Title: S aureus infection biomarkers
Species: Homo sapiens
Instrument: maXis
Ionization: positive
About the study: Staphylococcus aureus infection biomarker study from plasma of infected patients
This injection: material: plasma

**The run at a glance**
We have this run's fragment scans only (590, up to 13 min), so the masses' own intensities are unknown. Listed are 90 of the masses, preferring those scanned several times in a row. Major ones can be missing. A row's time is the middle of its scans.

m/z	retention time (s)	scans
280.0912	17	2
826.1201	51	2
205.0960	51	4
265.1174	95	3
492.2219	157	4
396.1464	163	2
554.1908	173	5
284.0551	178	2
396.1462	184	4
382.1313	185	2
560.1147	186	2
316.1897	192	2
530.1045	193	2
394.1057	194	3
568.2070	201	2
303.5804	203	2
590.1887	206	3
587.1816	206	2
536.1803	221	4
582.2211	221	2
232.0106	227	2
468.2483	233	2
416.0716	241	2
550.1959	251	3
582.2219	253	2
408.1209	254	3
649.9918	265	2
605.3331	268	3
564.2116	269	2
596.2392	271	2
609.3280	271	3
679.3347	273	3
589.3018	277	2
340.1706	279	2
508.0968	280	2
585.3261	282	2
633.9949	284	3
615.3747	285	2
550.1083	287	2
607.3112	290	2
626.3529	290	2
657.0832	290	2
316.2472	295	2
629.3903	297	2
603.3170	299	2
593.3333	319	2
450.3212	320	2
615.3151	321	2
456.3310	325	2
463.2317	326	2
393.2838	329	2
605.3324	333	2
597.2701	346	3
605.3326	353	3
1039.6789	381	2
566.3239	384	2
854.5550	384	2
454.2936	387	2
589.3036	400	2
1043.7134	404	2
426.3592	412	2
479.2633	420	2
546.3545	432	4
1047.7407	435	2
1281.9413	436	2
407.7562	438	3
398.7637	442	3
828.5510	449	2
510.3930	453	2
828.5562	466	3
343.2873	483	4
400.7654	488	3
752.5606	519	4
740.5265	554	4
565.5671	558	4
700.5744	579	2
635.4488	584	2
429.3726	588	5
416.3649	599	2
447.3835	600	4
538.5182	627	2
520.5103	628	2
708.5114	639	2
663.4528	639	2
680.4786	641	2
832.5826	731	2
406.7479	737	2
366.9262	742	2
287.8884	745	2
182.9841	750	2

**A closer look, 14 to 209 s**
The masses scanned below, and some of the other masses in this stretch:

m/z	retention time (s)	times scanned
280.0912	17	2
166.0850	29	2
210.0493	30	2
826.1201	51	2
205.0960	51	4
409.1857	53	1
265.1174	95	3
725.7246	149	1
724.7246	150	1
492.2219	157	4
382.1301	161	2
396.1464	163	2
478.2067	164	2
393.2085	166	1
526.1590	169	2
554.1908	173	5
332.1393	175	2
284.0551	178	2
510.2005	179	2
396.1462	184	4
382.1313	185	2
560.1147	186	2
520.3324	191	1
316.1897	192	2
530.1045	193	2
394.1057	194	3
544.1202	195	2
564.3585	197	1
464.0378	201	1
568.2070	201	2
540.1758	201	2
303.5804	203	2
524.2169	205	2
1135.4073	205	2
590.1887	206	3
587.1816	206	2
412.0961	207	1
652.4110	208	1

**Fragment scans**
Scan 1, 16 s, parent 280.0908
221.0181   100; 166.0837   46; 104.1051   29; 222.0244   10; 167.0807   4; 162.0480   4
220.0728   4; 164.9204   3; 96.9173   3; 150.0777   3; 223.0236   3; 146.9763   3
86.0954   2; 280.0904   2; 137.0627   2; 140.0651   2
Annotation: Likely Glycero-3-phosphocholine, C[N+](C)(C)CCOP(=O)([O-])OCC(O)CO (C8H20NO6P, [M+Na]+).
Structure candidates for C8H20NO6P [M+Na]+, most likely first: Glycero-3-phosphocholine, C[N+](C)(C)CCOP(=O)([O-])OCC(O)CO 0.85 | beta-glycerylphosphocholine, C[N+](C)(C)CCOP(=O)([O-])OC(CO)CO 0.07 | not listed 0.08
Peak assignments: m/z 280.0904 C8H20NNaO6P+ precursor | m/z 221.0181 C5H11NaO6P+ (*CCOP(=O)([O-])OCC(O)CO) | m/z 167.0807 C6H16O3P+ (loss of C2H4NNaO3) | m/z 104.1051 C5H14NO+ choline

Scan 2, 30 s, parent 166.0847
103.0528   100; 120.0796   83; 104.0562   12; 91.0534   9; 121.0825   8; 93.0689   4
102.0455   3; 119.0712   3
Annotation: Tentatively Phenylalanine, NC(Cc1ccccc1)C(=O)O (C9H11NO2, [M+H]+).
Structure candidates for C9H11NO2 [M+H]+, most likely first: Phenylalanine, NC(Cc1ccccc1)C(=O)O 0.68 | not listed 0.32
Peak assignments: m/z 120.0796 C8H10N+ (loss of CH2O2) | m/z 103.0528 C8H7+ (loss of CH5NO2) | m/z 93.0689 C7H9+ (loss of C2H3NO2) | m/z 91.0534 C7H7+ (loss of C2H5NO2)

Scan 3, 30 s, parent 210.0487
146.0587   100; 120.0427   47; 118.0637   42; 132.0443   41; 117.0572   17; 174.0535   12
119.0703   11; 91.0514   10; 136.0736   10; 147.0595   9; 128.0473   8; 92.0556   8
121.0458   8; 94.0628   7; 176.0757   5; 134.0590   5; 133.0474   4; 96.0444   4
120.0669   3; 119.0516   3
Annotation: Elutes with scan 2, and together they fit one molecule, C9H11NO2, as [M+H]+ there and [M+2Na-H]+ here. From this scan alone: The ion is C6H9N3NaO4+. Another ion of the same compound would help confirm this. Some main peaks are unassigned, so the spectrum may be mixed.

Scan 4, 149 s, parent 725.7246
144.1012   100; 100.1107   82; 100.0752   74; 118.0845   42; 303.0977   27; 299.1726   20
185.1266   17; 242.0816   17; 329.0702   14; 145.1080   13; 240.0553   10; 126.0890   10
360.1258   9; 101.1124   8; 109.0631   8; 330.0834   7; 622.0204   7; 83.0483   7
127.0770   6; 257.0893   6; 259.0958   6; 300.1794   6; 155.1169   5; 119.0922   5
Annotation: Small ions: 118.0845 C5H12NO2+, 100.1107 C6H14N+.

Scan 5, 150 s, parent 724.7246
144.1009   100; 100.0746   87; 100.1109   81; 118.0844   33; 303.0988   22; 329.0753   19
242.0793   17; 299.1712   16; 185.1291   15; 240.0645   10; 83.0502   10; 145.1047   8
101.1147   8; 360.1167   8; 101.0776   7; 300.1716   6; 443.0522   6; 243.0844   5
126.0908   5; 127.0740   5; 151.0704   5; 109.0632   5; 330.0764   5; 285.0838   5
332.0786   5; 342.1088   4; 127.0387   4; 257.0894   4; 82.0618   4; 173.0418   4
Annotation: Small ions: 118.0844 C5H12NO2+, 100.1109 C6H14N+. Formula candidates: C46H94NO4+, score 0.23.

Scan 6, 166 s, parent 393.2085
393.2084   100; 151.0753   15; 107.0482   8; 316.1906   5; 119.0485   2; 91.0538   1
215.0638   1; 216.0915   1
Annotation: Tentatively Octaethylene glycol, OCCOCCOCCOCCOCCOCCOCCOCCO (C16H34O9, [M+Na]+). Another ion of the same compound would help confirm this.
Peak assignments: m/z 393.2084 C16H34NaO9+ precursor | m/z 151.0753 C9H11O2+ | m/z 119.0485 C8H7O+ | m/z 107.0482 C7H7O+ | m/z 91.0538 C7H7+

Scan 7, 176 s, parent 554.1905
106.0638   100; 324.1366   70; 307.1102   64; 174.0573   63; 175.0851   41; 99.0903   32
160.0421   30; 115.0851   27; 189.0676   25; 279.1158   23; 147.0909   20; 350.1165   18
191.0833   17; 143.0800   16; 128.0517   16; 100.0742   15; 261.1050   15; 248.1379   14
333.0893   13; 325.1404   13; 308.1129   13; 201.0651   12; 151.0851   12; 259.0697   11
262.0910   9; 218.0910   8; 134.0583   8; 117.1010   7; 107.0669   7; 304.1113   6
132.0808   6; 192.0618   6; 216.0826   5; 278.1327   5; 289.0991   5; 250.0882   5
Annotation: Small ions: 117.1010 C5H13N2O+, 115.0851 C5H11N2O+, 99.0903 C5H11N2+.

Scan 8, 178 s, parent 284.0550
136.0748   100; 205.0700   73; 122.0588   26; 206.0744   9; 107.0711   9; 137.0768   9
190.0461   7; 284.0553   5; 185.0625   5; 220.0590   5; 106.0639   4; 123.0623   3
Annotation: Tentatively Cc1c(OCC(F)(F)F)ccnc1CS(C)(=O)=O (C10H12F3NO3S, [M+H]+). Class: Pyridines and derivatives.
Structure candidates for C10H12F3NO3S [M+H]+, most likely first: Cc1c(OCC(F)(F)F)ccnc1CS(C)(=O)=O 0.55 | Cc1c(OCC(F)(F)F)ccnc1CS(=O)CO 0.08 | not listed 0.37
Peak assignments: m/z 284.0553 C10H13F3NO3S+ precursor | m/z 190.0461 C8H7F3NO+ (loss of C2H6O2S) | m/z 185.0625 C9H13O2S+ (loss of CF3NO) | m/z 107.0711 C4H11O3+ (loss of C6H2F3NS)

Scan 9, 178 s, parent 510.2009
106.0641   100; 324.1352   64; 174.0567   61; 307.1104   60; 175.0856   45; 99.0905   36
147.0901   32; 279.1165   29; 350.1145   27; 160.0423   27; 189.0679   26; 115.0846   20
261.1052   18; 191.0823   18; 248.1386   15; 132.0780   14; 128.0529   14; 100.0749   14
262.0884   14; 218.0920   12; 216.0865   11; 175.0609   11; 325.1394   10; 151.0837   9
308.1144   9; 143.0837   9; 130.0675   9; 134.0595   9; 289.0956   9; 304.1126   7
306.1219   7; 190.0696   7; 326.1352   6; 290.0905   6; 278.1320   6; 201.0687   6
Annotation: Probably not a sample metabolite as such: calcium adduct ion, CaC18H38N4O8S+.

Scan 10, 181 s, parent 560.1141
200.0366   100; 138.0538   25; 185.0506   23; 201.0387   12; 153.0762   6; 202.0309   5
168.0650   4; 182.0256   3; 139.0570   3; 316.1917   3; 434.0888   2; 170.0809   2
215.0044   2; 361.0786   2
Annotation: Ion formula probably C22H24F2N3O10S+.
Peak assignments: m/z 153.0762 C5H13O5+

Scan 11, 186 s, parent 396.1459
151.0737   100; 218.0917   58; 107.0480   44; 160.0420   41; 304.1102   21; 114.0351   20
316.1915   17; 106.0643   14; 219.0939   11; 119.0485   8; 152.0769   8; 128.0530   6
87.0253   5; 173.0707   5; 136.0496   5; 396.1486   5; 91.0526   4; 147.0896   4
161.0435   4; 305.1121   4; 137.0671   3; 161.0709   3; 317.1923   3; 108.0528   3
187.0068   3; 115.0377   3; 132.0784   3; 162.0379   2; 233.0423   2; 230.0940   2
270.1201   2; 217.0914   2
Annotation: Formula candidates: C19H26NO6S+, score 0.17.

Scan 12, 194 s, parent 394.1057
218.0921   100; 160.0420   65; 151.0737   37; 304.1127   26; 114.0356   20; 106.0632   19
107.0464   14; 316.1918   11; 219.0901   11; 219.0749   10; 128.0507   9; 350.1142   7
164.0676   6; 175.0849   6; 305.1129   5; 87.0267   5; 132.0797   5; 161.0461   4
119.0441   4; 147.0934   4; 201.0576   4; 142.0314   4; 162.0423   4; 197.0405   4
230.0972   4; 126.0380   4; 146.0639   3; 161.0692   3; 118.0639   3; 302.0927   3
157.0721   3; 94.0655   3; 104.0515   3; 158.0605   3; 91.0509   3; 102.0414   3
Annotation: Likely formula C17H19N3O6S ([M+H]+, ion C17H20N3O6S+). Class: Carboxylic acids and derivatives. This scan alone may not settle the call.
Peak assignments: m/z 350.1142 C16H20N3O4S+ (loss of CO2) | m/z 305.1129 C15H17N2O5+ (loss of C2H3NOS) | m/z 304.1127 C15H18N3O2S+ (loss of C2H2O4) | m/z 219.0901 C15H11N2+ | m/z 219.0749 C11H11N2O3+ (loss of C6H9NO3S) | m/z 218.0921 C11H12N3O2+ (loss of C6H8O4S) | m/z 201.0576 C9H13O3S+ (loss of C8H7N3O3) | m/z 175.0849 C10H11N2O+ | m/z 160.0420 C6H10NO2S+ | m/z 151.0737 C9H11O2+ | m/z 142.0314 C6H8NOS+ | m/z 132.0797 C9H10N+ | m/z 119.0441 C3H7N2O3+ | m/z 114.0356 C5H8NS+ | m/z 106.0632 C7H8N+ | m/z 87.0267 C4H7S+

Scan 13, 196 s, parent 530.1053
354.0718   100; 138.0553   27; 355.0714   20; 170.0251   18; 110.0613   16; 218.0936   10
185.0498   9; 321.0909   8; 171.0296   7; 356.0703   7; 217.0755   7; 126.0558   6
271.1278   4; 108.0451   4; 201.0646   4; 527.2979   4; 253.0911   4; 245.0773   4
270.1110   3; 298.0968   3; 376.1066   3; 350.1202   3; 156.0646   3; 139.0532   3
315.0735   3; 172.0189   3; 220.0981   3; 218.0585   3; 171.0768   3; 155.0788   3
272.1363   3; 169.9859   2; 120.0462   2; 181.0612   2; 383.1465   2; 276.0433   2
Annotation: Mass differences fit C6H8O6 to 354.0718. Small ions: 110.0613 C6H8NO+.

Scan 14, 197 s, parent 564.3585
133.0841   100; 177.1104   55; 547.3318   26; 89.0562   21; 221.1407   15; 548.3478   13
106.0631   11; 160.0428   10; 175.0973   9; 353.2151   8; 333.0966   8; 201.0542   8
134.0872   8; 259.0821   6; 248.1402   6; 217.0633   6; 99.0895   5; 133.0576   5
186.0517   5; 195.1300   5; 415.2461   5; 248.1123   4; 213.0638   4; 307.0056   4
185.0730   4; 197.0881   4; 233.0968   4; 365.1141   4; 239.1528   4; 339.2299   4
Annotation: Likely dodecaethylene glycol, OCCOCCOCCOCCOCCOCCOCCOCCOCCOCCOCCOCCO (C24H50O13, [M+NH4]+). Class: Organooxygen compounds.
Structure candidates for C24H50O13 [M+NH4]+, most likely first: dodecaethylene glycol, OCCOCCOCCOCCOCCOCCOCCOCCOCCOCCOCCOCCO 0.78 | OCCOCCOCCOCCOCCOCCCCOCCOCCOCCOCCOCCOO 0.06 | COC(COCCOCCOCCOCCOCCOCCOCCOCCOCCOCCO)OC 0.04 | not listed 0.12
Peak assignments: m/z 547.3318 C24H51O13+ (loss of NH3) | m/z 259.0821 C11H15O7+ | m/z 248.1402 C18H18N+ | m/z 248.1123 C10H18NO6+ | m/z 217.0633 C16H9O+ | m/z 201.0542 C12H9O3+ | m/z 177.1104 C8H17O4+ (*CCOCCOCCOCCO) | m/z 175.0973 C8H15O4+ | m/z 133.0841 C6H13O3+ (*CCOCCOCCO)

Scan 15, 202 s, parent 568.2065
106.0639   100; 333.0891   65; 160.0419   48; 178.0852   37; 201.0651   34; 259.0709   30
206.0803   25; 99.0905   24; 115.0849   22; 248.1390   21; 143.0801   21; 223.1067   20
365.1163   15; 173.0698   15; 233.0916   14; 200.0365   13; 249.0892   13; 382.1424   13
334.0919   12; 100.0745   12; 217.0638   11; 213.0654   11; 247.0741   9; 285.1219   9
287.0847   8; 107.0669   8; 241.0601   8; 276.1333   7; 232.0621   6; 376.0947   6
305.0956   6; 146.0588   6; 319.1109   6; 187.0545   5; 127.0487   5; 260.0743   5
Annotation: Ion formula probably C24H34N5O9S+.
Peak assignments: m/z 223.1067 C11H15N2O3+ | m/z 206.0803 C11H12NO3+ | m/z 200.0365 C8H10NO3S+ | m/z 178.0852 C10H12NO2+ | m/z 173.0698 C10H9N2O+ | m/z 160.0419 C6H10NO2S+ | m/z 146.0588 C9H8NO+ | m/z 143.0801 C6H11N2O2+ | m/z 127.0487 C5H7N2O2+ | m/z 115.0849 C5H11N2O+ | m/z 106.0639 C7H8N+ | m/z 100.0745 C5H10NO+ | m/z 99.0905 C5H11N2+

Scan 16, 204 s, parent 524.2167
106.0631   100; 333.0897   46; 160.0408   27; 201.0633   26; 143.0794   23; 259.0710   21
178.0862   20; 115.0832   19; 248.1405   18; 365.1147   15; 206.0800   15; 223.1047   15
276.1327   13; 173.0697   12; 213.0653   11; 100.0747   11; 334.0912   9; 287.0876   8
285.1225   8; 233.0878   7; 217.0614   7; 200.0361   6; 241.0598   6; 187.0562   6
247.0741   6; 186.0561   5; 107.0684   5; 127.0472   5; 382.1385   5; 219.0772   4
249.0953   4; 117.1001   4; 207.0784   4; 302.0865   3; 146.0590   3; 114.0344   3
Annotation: Ion formula probably C23H34N5O7S+.
Peak assignments: m/z 276.1327 C14H18N3O3+ | m/z 233.0878 C7H13N4O5+ | m/z 206.0800 C11H12NO3+ | m/z 200.0361 C8H10NO3S+ | m/z 178.0862 C10H12NO2+ | m/z 173.0697 C10H9N2O+ | m/z 160.0408 C6H10NO2S+ | m/z 106.0631 C7H8N+ | m/z 100.0747 C5H10NO+

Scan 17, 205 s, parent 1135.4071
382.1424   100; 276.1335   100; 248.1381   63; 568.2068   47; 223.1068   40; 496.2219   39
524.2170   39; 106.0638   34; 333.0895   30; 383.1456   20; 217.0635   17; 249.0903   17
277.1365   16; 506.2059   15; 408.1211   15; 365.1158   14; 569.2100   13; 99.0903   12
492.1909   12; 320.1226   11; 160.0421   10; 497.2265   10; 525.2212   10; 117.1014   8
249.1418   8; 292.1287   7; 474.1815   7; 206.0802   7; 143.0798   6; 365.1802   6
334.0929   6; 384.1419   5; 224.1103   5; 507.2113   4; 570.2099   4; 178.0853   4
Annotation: Ion formula probably C48H67N10O18S2+.
Peak assignments: m/z 160.0421 C6H10NO2S+ | m/z 117.1014 C5H13N2O+ | m/z 106.0638 C7H8N+ | m/z 99.0903 C5H11N2+

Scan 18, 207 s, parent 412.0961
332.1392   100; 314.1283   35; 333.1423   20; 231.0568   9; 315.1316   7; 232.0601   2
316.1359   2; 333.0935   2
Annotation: Likely sulfociprofloxacin, O=C(O)c1cn(C2CC2)c2cc(N3CCN(S(=O)(=O)O)CC3)c(F)cc2c1=O (C17H18FN3O6S, [M+H]+).
Structure candidates for C17H18FN3O6S [M+H]+, most likely first: sulfociprofloxacin, O=C(O)c1cn(C2CC2)c2cc(N3CCN(S(=O)(=O)O)CC3)c(F)cc2c1=O 0.77 | not listed 0.23
Peak assignments: m/z 332.1392 C17H19FN3O3+ (*N1CCN(c2cc3c(cc2F)c(=O)c(C(=O)O)cn3C2CC2)CC1) | m/z 314.1283 C17H17FN3O2+ (loss of H2O4S)

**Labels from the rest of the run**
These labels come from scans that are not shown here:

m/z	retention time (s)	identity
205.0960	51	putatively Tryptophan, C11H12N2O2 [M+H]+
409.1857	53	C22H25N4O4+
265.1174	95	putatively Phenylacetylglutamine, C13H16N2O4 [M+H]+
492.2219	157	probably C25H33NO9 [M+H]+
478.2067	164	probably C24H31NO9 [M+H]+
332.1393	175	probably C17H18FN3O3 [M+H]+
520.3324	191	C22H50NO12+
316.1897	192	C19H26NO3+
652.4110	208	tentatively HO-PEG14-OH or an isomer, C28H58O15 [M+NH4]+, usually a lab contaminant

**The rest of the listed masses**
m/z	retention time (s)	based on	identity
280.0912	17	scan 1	likely Glycero-3-phosphocholine, C8H20NO6P [M+Na]+
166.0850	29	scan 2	tentatively Phenylalanine, C9H11NO2 [M+H]+
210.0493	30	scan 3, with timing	probably C6H9N3NaO4+ (the spectrum may be mixed), though it may just be [M+2Na-H]+ of the molecule that gives 166.0850 (tentatively Phenylalanine)
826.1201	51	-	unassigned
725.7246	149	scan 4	unassigned
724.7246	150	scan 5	unassigned
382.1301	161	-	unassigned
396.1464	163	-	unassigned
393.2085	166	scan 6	tentatively Octaethylene glycol, C16H34O9 [M+Na]+, usually a lab contaminant
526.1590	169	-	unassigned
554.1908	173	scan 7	unassigned
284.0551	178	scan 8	tentatively Cc1c(OCC(F)(F)F)ccnc1CS(C)(=O)=O, C10H12F3NO3S [M+H]+
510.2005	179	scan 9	probably a calcium adduct ion
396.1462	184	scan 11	unassigned
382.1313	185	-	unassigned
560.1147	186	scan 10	tentatively C22H24F2N3O10S+
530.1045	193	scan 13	unassigned
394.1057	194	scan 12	probably C17H19N3O6S [M+H]+
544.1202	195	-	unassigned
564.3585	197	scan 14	likely dodecaethylene glycol, C24H50O13 [M+NH4]+, usually a lab contaminant
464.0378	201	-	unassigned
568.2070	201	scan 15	tentatively C24H34N5O9S+
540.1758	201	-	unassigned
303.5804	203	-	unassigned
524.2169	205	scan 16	tentatively C23H34N5O7S+
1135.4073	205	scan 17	tentatively C48H67N10O18S2+
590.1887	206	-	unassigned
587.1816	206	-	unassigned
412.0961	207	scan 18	likely sulfociprofloxacin, C17H18FN3O6S [M+H]+